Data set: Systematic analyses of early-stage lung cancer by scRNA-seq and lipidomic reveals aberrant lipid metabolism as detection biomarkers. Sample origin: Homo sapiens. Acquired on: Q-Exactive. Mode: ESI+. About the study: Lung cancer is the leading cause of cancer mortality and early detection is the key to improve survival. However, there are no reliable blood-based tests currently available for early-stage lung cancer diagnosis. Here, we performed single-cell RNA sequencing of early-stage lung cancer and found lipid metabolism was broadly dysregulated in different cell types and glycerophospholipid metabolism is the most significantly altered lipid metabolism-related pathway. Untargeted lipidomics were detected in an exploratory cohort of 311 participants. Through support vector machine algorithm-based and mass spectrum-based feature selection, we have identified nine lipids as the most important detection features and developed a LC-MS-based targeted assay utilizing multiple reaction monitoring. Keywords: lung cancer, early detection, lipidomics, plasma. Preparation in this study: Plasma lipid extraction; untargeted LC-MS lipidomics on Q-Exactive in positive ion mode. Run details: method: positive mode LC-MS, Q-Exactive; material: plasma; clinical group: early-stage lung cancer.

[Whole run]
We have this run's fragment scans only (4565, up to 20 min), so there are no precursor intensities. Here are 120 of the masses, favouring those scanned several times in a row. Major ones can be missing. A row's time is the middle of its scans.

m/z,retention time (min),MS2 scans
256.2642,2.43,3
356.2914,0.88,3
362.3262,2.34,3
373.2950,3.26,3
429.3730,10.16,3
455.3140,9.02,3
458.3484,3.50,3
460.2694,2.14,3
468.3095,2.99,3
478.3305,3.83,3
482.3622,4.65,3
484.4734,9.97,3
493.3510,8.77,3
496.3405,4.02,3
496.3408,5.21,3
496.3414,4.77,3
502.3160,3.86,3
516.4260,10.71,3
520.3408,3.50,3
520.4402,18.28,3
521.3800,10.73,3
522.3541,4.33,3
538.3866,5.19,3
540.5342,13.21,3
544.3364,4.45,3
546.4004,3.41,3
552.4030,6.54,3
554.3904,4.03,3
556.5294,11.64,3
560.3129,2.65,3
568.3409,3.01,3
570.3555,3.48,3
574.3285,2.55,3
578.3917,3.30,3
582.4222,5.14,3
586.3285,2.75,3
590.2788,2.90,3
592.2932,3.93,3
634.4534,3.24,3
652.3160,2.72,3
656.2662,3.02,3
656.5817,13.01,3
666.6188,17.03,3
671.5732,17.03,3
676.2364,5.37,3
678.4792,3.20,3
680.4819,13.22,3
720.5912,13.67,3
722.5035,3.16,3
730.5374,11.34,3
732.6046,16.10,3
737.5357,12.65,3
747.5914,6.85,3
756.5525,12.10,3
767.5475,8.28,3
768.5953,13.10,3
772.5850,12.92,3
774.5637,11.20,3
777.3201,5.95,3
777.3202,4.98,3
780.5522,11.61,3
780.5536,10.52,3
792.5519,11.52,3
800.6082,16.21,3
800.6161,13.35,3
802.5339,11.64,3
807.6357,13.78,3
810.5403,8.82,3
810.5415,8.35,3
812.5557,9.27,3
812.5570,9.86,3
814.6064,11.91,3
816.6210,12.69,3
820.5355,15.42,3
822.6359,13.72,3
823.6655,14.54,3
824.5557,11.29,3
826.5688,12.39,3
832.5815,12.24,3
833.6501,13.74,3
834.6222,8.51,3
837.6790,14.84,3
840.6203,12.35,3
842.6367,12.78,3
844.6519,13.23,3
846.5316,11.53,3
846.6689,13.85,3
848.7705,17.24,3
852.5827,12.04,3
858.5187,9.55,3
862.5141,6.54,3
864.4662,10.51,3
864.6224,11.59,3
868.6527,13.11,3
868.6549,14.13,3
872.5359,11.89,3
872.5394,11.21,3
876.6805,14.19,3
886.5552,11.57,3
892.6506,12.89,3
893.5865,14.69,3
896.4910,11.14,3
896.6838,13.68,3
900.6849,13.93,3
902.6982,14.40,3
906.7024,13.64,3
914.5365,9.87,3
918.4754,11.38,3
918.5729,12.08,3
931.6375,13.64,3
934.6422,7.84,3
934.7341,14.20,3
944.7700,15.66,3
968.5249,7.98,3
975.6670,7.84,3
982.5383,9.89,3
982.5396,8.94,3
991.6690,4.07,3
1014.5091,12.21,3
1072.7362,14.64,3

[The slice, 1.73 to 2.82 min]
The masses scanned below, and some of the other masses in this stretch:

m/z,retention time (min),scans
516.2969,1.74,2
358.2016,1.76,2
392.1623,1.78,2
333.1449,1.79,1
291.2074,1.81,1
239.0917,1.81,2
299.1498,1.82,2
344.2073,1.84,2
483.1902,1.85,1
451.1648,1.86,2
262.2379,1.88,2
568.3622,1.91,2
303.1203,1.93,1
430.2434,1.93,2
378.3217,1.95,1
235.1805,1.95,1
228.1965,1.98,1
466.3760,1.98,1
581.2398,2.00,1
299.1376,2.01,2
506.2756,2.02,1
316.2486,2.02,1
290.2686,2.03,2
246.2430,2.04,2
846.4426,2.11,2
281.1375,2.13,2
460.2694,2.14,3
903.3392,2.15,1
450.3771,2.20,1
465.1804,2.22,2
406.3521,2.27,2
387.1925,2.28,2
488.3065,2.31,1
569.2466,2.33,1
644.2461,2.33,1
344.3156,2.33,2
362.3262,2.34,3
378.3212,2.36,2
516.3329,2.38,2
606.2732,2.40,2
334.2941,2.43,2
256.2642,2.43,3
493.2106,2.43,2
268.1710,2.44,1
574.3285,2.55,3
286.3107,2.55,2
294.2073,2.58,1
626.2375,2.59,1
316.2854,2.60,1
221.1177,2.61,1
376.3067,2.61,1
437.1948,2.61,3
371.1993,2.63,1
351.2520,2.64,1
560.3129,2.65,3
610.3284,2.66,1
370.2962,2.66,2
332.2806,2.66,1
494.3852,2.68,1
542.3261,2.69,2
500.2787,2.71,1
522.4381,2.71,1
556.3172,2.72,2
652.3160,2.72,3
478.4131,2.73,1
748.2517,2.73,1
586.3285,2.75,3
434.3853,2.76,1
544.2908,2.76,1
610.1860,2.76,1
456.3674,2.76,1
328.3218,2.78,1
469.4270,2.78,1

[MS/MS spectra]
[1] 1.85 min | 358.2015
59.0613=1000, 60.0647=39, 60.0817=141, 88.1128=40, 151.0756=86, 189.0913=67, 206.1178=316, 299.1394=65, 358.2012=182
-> The ion is C21H28NO4+. Much of the strong signal is not assigned to this ion.

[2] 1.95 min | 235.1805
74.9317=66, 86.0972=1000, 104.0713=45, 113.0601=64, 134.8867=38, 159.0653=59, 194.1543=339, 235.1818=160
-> The ion is C14H23N2O+. A better scan would help confirm this. Estimated probability 0.95.
Annotated peaks:
  235.1818 C14H23N2O+ precursor
  194.1543 C12H20NO+ (loss of C2H3N)
  86.0972 C5H12N+

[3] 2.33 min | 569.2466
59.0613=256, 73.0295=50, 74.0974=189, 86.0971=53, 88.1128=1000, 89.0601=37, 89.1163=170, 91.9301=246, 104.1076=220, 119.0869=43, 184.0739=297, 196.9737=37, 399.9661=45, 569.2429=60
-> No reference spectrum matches. Formula: undetermined. Small ions: 104.1076 C5H14NO+, 88.1128 C5H14N+, 86.0971 C5H12N+, 74.0974 C4H12N+, 59.0613 C2H7N2+.

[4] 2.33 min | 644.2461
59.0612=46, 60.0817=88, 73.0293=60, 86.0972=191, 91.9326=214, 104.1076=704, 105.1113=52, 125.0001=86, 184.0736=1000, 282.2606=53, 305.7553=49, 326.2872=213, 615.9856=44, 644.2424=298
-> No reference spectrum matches. Formula: undetermined. Small ions: 104.1076 C5H14NO+, 86.0972 C5H12N+, 73.0293 C3H5O2+, 60.0817 C3H10N+.

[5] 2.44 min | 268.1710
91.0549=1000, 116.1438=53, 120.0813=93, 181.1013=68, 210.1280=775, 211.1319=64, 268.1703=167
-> Tentatively 4-(dibenzylamino)butan-2-one, CC(=O)CCN(Cc1ccccc1)Cc1ccccc1 (C18H21NO, [M+H]+). Estimated probability 0.61.
Annotated peaks:
  268.1703 C18H22NO+ precursor
  210.1280 C15H16N+ (loss of C3H6O)
  181.1013 C14H13+ (loss of C4H9NO)
  120.0813 C8H10N+
  91.0549 C7H7+
Structure candidates for C18H21NO [M+H]+, most likely first:
  61% 4-(dibenzylamino)butan-2-one, CC(=O)CCN(Cc1ccccc1)Cc1ccccc1
  39% something else

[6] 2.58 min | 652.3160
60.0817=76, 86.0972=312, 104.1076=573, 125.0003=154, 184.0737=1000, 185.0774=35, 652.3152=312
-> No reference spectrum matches. Formula: undetermined. Small ions: 104.1076 C5H14NO+, 86.0972 C5H12N+, 60.0817 C3H10N+.

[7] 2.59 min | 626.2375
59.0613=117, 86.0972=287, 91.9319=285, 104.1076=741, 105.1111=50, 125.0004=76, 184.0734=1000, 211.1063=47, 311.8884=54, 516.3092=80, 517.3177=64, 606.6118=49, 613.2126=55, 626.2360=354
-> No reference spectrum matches. Formula: undetermined. Small ions: 104.1076 C5H14NO+, 86.0972 C5H12N+, 59.0613 C2H7N2+.

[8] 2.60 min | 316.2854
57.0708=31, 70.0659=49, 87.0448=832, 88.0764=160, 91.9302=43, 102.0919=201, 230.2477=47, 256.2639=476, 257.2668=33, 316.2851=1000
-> [M+H]+ of C18H37NO3; a weak lead is 2-[dodecyl(2-hydroxyethyl)amino]ethyl acetate, CCCCCCCCCCCCN(CCO)CCOC(C)=O or something close to it. Estimated probability 0.58.
Annotated peaks:
  316.2851 C18H38NO3+ precursor
  256.2639 C16H34NO+ (loss of C2H4O2)
  230.2477 C14H32NO+ (loss of C4H6O2)
  102.0919 C5H12NO+
  88.0764 C4H10NO+
  87.0448 C4H7O2+
  70.0659 C4H8N+

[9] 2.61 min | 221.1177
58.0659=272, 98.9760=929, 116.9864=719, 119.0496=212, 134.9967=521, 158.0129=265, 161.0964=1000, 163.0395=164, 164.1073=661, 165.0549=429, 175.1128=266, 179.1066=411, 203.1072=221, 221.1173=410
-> Ion C13H17O3+, likely [M+H]+ of C13H16O3; structure open. Much of the strong signal is not assigned to this ion.

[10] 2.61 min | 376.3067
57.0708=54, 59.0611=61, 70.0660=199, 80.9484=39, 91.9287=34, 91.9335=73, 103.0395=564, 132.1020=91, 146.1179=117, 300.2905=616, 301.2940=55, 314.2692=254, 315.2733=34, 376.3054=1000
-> Ion C20H42NO5+, likely [M+H]+ of C20H41NO5; structure open. Estimated probability 0.85.
Annotated peaks:
  376.3054 C20H42NO5+ precursor
  314.2692 C18H36NO3+ (loss of C2H6O2)
  300.2905 C18H38NO2+ (loss of C2H4O3)
  146.1179 C7H16NO2+
  132.1020 C6H14NO2+
  103.0395 C4H7O3+
  70.0660 C4H8N+
  57.0708 C4H9+

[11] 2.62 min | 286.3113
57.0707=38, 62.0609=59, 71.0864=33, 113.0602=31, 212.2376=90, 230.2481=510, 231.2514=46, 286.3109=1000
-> Ion formula probably C18H40NO+. Estimated probability 0.80.
Annotated peaks:
  286.3109 C18H40NO+ precursor
  230.2481 C14H32NO+ (loss of C4H8)
  212.2376 C14H30N+ (loss of C4H10O)
  71.0864 C5H11+
  62.0609 C2H8NO+
  57.0707 C4H9+

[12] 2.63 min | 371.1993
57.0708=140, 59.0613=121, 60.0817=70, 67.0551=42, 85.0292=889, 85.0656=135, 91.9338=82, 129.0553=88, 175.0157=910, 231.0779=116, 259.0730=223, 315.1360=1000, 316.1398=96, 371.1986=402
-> Ion C21H27N2O4+, likely [M+H]+ of C21H26N2O4; structure open. Estimated probability 0.76.
Annotated peaks:
  371.1986 C21H27N2O4+ precursor
  315.1360 C17H19N2O4+ (loss of C4H8)
  259.0730 C13H11N2O4+
  231.0779 C12H11N2O3+
  129.0553 C6H9O3+
  85.0656 C5H9O+
  85.0292 C4H5O2+
  67.0551 C5H7+
  60.0817 C3H10N+
  59.0613 C2H7N2+
  57.0708 C4H9+

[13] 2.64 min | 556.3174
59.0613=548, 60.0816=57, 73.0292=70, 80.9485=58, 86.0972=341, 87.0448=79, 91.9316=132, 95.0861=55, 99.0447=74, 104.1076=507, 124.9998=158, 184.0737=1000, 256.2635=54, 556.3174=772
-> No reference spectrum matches. Formula: undetermined. Small ions: 104.1076 C5H14NO+, 95.0861 C7H11+, 87.0448 C4H7O2+, 86.0972 C5H12N+, 73.0292 C3H5O2+, 60.0816 C3H10N+, 59.0613 C2H7N2+.

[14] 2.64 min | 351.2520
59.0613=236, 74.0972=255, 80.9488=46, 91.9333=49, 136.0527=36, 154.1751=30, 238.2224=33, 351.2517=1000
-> The ion is C21H35O4+. A better scan would help confirm this.

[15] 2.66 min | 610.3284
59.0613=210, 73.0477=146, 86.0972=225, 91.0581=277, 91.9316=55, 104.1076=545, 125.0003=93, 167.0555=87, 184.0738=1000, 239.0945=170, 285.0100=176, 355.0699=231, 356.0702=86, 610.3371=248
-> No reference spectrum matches. Formula: undetermined. Small ions: 104.1076 C5H14NO+, 86.0972 C5H12N+, 59.0613 C2H7N2+.

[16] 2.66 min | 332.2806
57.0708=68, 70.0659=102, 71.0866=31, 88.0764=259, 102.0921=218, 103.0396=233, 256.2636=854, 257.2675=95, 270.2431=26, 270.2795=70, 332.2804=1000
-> Ion formula probably C18H38NO4+. Estimated probability 0.73.
Annotated peaks:
  332.2804 C18H38NO4+ precursor
  270.2795 C17H36NO+ (loss of CH2O3)
  256.2636 C16H34NO+ (loss of C2H4O3)
  103.0396 C4H7O3+
  102.0921 C5H12NO+
  88.0764 C4H10NO+
  70.0659 C4H8N+
  57.0708 C4H9+

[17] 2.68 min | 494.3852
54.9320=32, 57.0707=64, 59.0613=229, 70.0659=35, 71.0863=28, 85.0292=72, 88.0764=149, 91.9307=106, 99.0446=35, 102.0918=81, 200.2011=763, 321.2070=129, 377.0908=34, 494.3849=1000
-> Ion formula probably C29H52NO5+. A better scan would help confirm this. Estimated probability 0.81.
Annotated peaks:
  494.3849 C29H52NO5+ precursor
  321.2070 C19H29O4+
  200.2011 C12H26NO+
  102.0918 C5H12NO+
  99.0446 C5H7O2+
  88.0764 C4H10NO+
  85.0292 C4H5O2+
  70.0659 C4H8N+
  57.0707 C4H9+

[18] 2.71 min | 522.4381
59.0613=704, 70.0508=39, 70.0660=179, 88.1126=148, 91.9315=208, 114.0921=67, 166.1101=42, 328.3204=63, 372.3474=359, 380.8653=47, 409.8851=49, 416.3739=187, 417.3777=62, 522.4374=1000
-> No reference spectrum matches. Formula: undetermined. Small ions: 88.1126 C5H14N+, 70.0660 C4H8N+, 59.0613 C2H7N2+.

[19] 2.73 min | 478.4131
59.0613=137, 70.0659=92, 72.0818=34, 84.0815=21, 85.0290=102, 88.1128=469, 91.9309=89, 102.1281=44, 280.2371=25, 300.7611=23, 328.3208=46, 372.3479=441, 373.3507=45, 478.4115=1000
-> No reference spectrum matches. Ranked ion formulas (unconfirmed): C26H56NO6+ 0.14. Small ions: 102.1281 C6H16N+, 88.1128 C5H14N+, 85.0290 C4H5O2+, 72.0818 C4H10N+, 70.0659 C4H8N+, 59.0613 C2H7N2+.

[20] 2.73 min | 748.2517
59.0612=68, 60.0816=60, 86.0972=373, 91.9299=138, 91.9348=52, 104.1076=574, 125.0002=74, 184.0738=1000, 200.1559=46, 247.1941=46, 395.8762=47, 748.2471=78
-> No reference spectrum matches. Formula: undetermined. Small ions: 104.1076 C5H14NO+, 86.0972 C5H12N+, 60.0816 C3H10N+, 59.0612 C2H7N2+.

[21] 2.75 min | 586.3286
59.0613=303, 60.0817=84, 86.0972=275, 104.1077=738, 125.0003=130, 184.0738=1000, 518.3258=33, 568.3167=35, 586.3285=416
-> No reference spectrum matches. Formula: undetermined. Small ions: 104.1077 C5H14NO+, 86.0972 C5H12N+, 60.0817 C3H10N+, 59.0613 C2H7N2+.

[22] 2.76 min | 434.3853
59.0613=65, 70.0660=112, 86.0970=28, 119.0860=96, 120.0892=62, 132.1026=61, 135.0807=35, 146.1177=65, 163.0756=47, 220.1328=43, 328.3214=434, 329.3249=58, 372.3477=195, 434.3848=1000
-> Ion formula probably C24H52NO5+. Estimated probability 0.68.
Annotated peaks:
  434.3848 C24H52NO5+ precursor
  372.3477 C22H46NO3+ (loss of C2H6O2)
  328.3214 C20H42NO2+
  146.1177 C7H16NO2+
  135.0807 C9H11O+
  132.1026 C6H14NO2+
  119.0860 C9H11+
  86.0970 C5H12N+
  70.0660 C4H8N+
Structure candidates for C24H51NO5 [M+H]+, most likely first:
  22% CCCCCCCCCCCCCCN(CCOCCO)CCOCCOCCO (in silico)
  78% something else

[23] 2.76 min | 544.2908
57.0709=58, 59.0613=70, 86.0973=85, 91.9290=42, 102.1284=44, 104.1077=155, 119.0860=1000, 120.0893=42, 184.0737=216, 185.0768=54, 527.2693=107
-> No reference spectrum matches. Formula: undetermined. Losses from the precursor: NH3 to 527.2693. Small ions: 119.0860 C9H11+, 104.1077 C5H14NO+, 86.0973 C5H12N+, 59.0613 C2H7N2+, 57.0709 C4H9+.

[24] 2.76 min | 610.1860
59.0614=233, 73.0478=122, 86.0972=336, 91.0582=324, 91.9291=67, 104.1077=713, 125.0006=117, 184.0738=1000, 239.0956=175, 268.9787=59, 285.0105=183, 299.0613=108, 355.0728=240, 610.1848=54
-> Reads as siloxane background ion. A better scan would help confirm this. Estimated probability 0.93.

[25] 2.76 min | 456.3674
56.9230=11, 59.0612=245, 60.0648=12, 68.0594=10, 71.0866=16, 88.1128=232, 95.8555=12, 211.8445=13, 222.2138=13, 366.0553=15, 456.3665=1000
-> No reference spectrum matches. Formula: undetermined. Small ions: 88.1128 C5H14N+, 71.0866 C5H11+, 59.0612 C2H7N2+.

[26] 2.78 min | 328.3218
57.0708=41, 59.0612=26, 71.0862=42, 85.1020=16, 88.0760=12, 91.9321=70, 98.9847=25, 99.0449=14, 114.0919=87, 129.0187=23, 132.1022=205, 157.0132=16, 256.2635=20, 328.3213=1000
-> Ion formula probably C20H42NO2+. Estimated probability 0.70.
Annotated peaks:
  328.3213 C20H42NO2+ precursor
  256.2635 C16H34NO+ (loss of C4H8O)
  132.1022 C6H14NO2+
  114.0919 C6H12NO+
  99.0449 C5H7O2+
  88.0760 C4H10NO+
  85.1020 C6H13+
  71.0862 C5H11+
  57.0708 C4H9+

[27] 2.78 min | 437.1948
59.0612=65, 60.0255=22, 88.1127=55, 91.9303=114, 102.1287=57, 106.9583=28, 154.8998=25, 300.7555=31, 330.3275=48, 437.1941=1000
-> Ion formula probably C24H30NaO6+. A better scan would help confirm this.

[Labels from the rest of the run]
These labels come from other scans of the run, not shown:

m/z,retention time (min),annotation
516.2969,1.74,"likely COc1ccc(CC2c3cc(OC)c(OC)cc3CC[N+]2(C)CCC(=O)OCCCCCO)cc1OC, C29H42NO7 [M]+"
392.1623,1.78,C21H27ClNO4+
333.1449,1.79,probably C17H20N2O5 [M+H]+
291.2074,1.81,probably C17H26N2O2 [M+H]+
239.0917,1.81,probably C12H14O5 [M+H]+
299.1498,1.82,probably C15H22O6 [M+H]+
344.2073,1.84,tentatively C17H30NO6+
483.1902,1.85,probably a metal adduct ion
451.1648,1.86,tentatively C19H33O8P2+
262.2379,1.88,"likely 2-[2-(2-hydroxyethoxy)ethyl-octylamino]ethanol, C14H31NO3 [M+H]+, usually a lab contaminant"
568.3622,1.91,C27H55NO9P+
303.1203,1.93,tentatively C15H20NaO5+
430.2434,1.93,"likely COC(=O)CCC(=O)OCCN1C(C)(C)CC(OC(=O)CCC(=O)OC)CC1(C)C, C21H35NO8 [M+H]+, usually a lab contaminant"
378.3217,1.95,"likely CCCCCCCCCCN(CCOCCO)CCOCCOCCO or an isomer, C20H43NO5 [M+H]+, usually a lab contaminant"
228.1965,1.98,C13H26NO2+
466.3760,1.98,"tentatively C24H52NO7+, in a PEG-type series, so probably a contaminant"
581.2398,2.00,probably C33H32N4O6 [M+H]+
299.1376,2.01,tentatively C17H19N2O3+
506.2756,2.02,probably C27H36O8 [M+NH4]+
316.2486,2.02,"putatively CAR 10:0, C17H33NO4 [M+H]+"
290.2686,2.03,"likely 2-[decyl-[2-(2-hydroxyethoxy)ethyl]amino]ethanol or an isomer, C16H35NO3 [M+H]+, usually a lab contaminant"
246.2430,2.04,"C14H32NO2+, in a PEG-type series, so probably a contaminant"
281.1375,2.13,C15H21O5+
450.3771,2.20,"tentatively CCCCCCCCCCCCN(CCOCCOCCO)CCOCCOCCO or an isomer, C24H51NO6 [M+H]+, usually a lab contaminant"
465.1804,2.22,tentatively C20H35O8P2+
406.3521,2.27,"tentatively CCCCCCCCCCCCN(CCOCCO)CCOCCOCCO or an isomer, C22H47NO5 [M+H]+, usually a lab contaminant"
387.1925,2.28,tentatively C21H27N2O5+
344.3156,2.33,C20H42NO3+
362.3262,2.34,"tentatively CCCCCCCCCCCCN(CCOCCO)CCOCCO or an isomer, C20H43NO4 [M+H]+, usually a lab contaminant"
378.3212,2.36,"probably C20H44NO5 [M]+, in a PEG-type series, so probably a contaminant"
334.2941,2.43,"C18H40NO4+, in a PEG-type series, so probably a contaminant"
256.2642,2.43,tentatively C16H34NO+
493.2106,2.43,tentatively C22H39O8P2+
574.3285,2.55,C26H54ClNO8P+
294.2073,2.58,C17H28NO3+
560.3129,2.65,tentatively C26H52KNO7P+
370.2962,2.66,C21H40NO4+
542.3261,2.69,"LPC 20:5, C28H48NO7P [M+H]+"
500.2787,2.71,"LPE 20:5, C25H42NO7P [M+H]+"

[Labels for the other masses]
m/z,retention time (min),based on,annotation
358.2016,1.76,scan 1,probably C21H28NO4+ (the spectrum may be mixed)
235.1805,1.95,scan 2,probably C14H23N2O+
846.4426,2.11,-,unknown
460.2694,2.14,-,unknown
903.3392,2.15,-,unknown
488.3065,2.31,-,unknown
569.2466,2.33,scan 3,unknown
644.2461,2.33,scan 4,unknown
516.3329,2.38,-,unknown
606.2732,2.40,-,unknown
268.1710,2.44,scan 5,"tentatively 4-(dibenzylamino)butan-2-one, C18H21NO [M+H]+"
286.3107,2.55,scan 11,tentatively C18H40NO+
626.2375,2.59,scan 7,unknown
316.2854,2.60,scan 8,"tentatively 2-[dodecyl(2-hydroxyethyl)amino]ethyl acetate or an isomer, C18H37NO3 [M+H]+, usually a lab contaminant"
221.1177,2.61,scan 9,probably C13H16O3 [M+H]+ (the spectrum may be mixed)
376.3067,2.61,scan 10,probably C20H41NO5 [M+H]+
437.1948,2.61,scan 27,tentatively C24H30NaO6+
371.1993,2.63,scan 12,probably C21H26N2O4 [M+H]+
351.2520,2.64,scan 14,probably C21H35O4+
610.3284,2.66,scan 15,unknown
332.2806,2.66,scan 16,tentatively C18H38NO4+
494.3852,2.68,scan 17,tentatively C29H52NO5+
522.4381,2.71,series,"probably a PEG-type polymer or detergent, in a series with steps of C2H4O"
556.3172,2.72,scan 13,unknown
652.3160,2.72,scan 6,unknown
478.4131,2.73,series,"probably a PEG-type polymer or detergent, in a series with steps of C2H4O"
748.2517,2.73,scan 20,unknown
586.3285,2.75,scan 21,unknown
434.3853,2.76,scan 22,"tentatively C24H52NO5+, in a PEG-type series, so probably a contaminant"
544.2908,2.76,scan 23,unknown
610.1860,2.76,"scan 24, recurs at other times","probably a siloxane background ion (perhaps background, or a peak's tail)"
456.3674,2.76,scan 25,unknown
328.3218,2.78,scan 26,tentatively C20H42NO2+
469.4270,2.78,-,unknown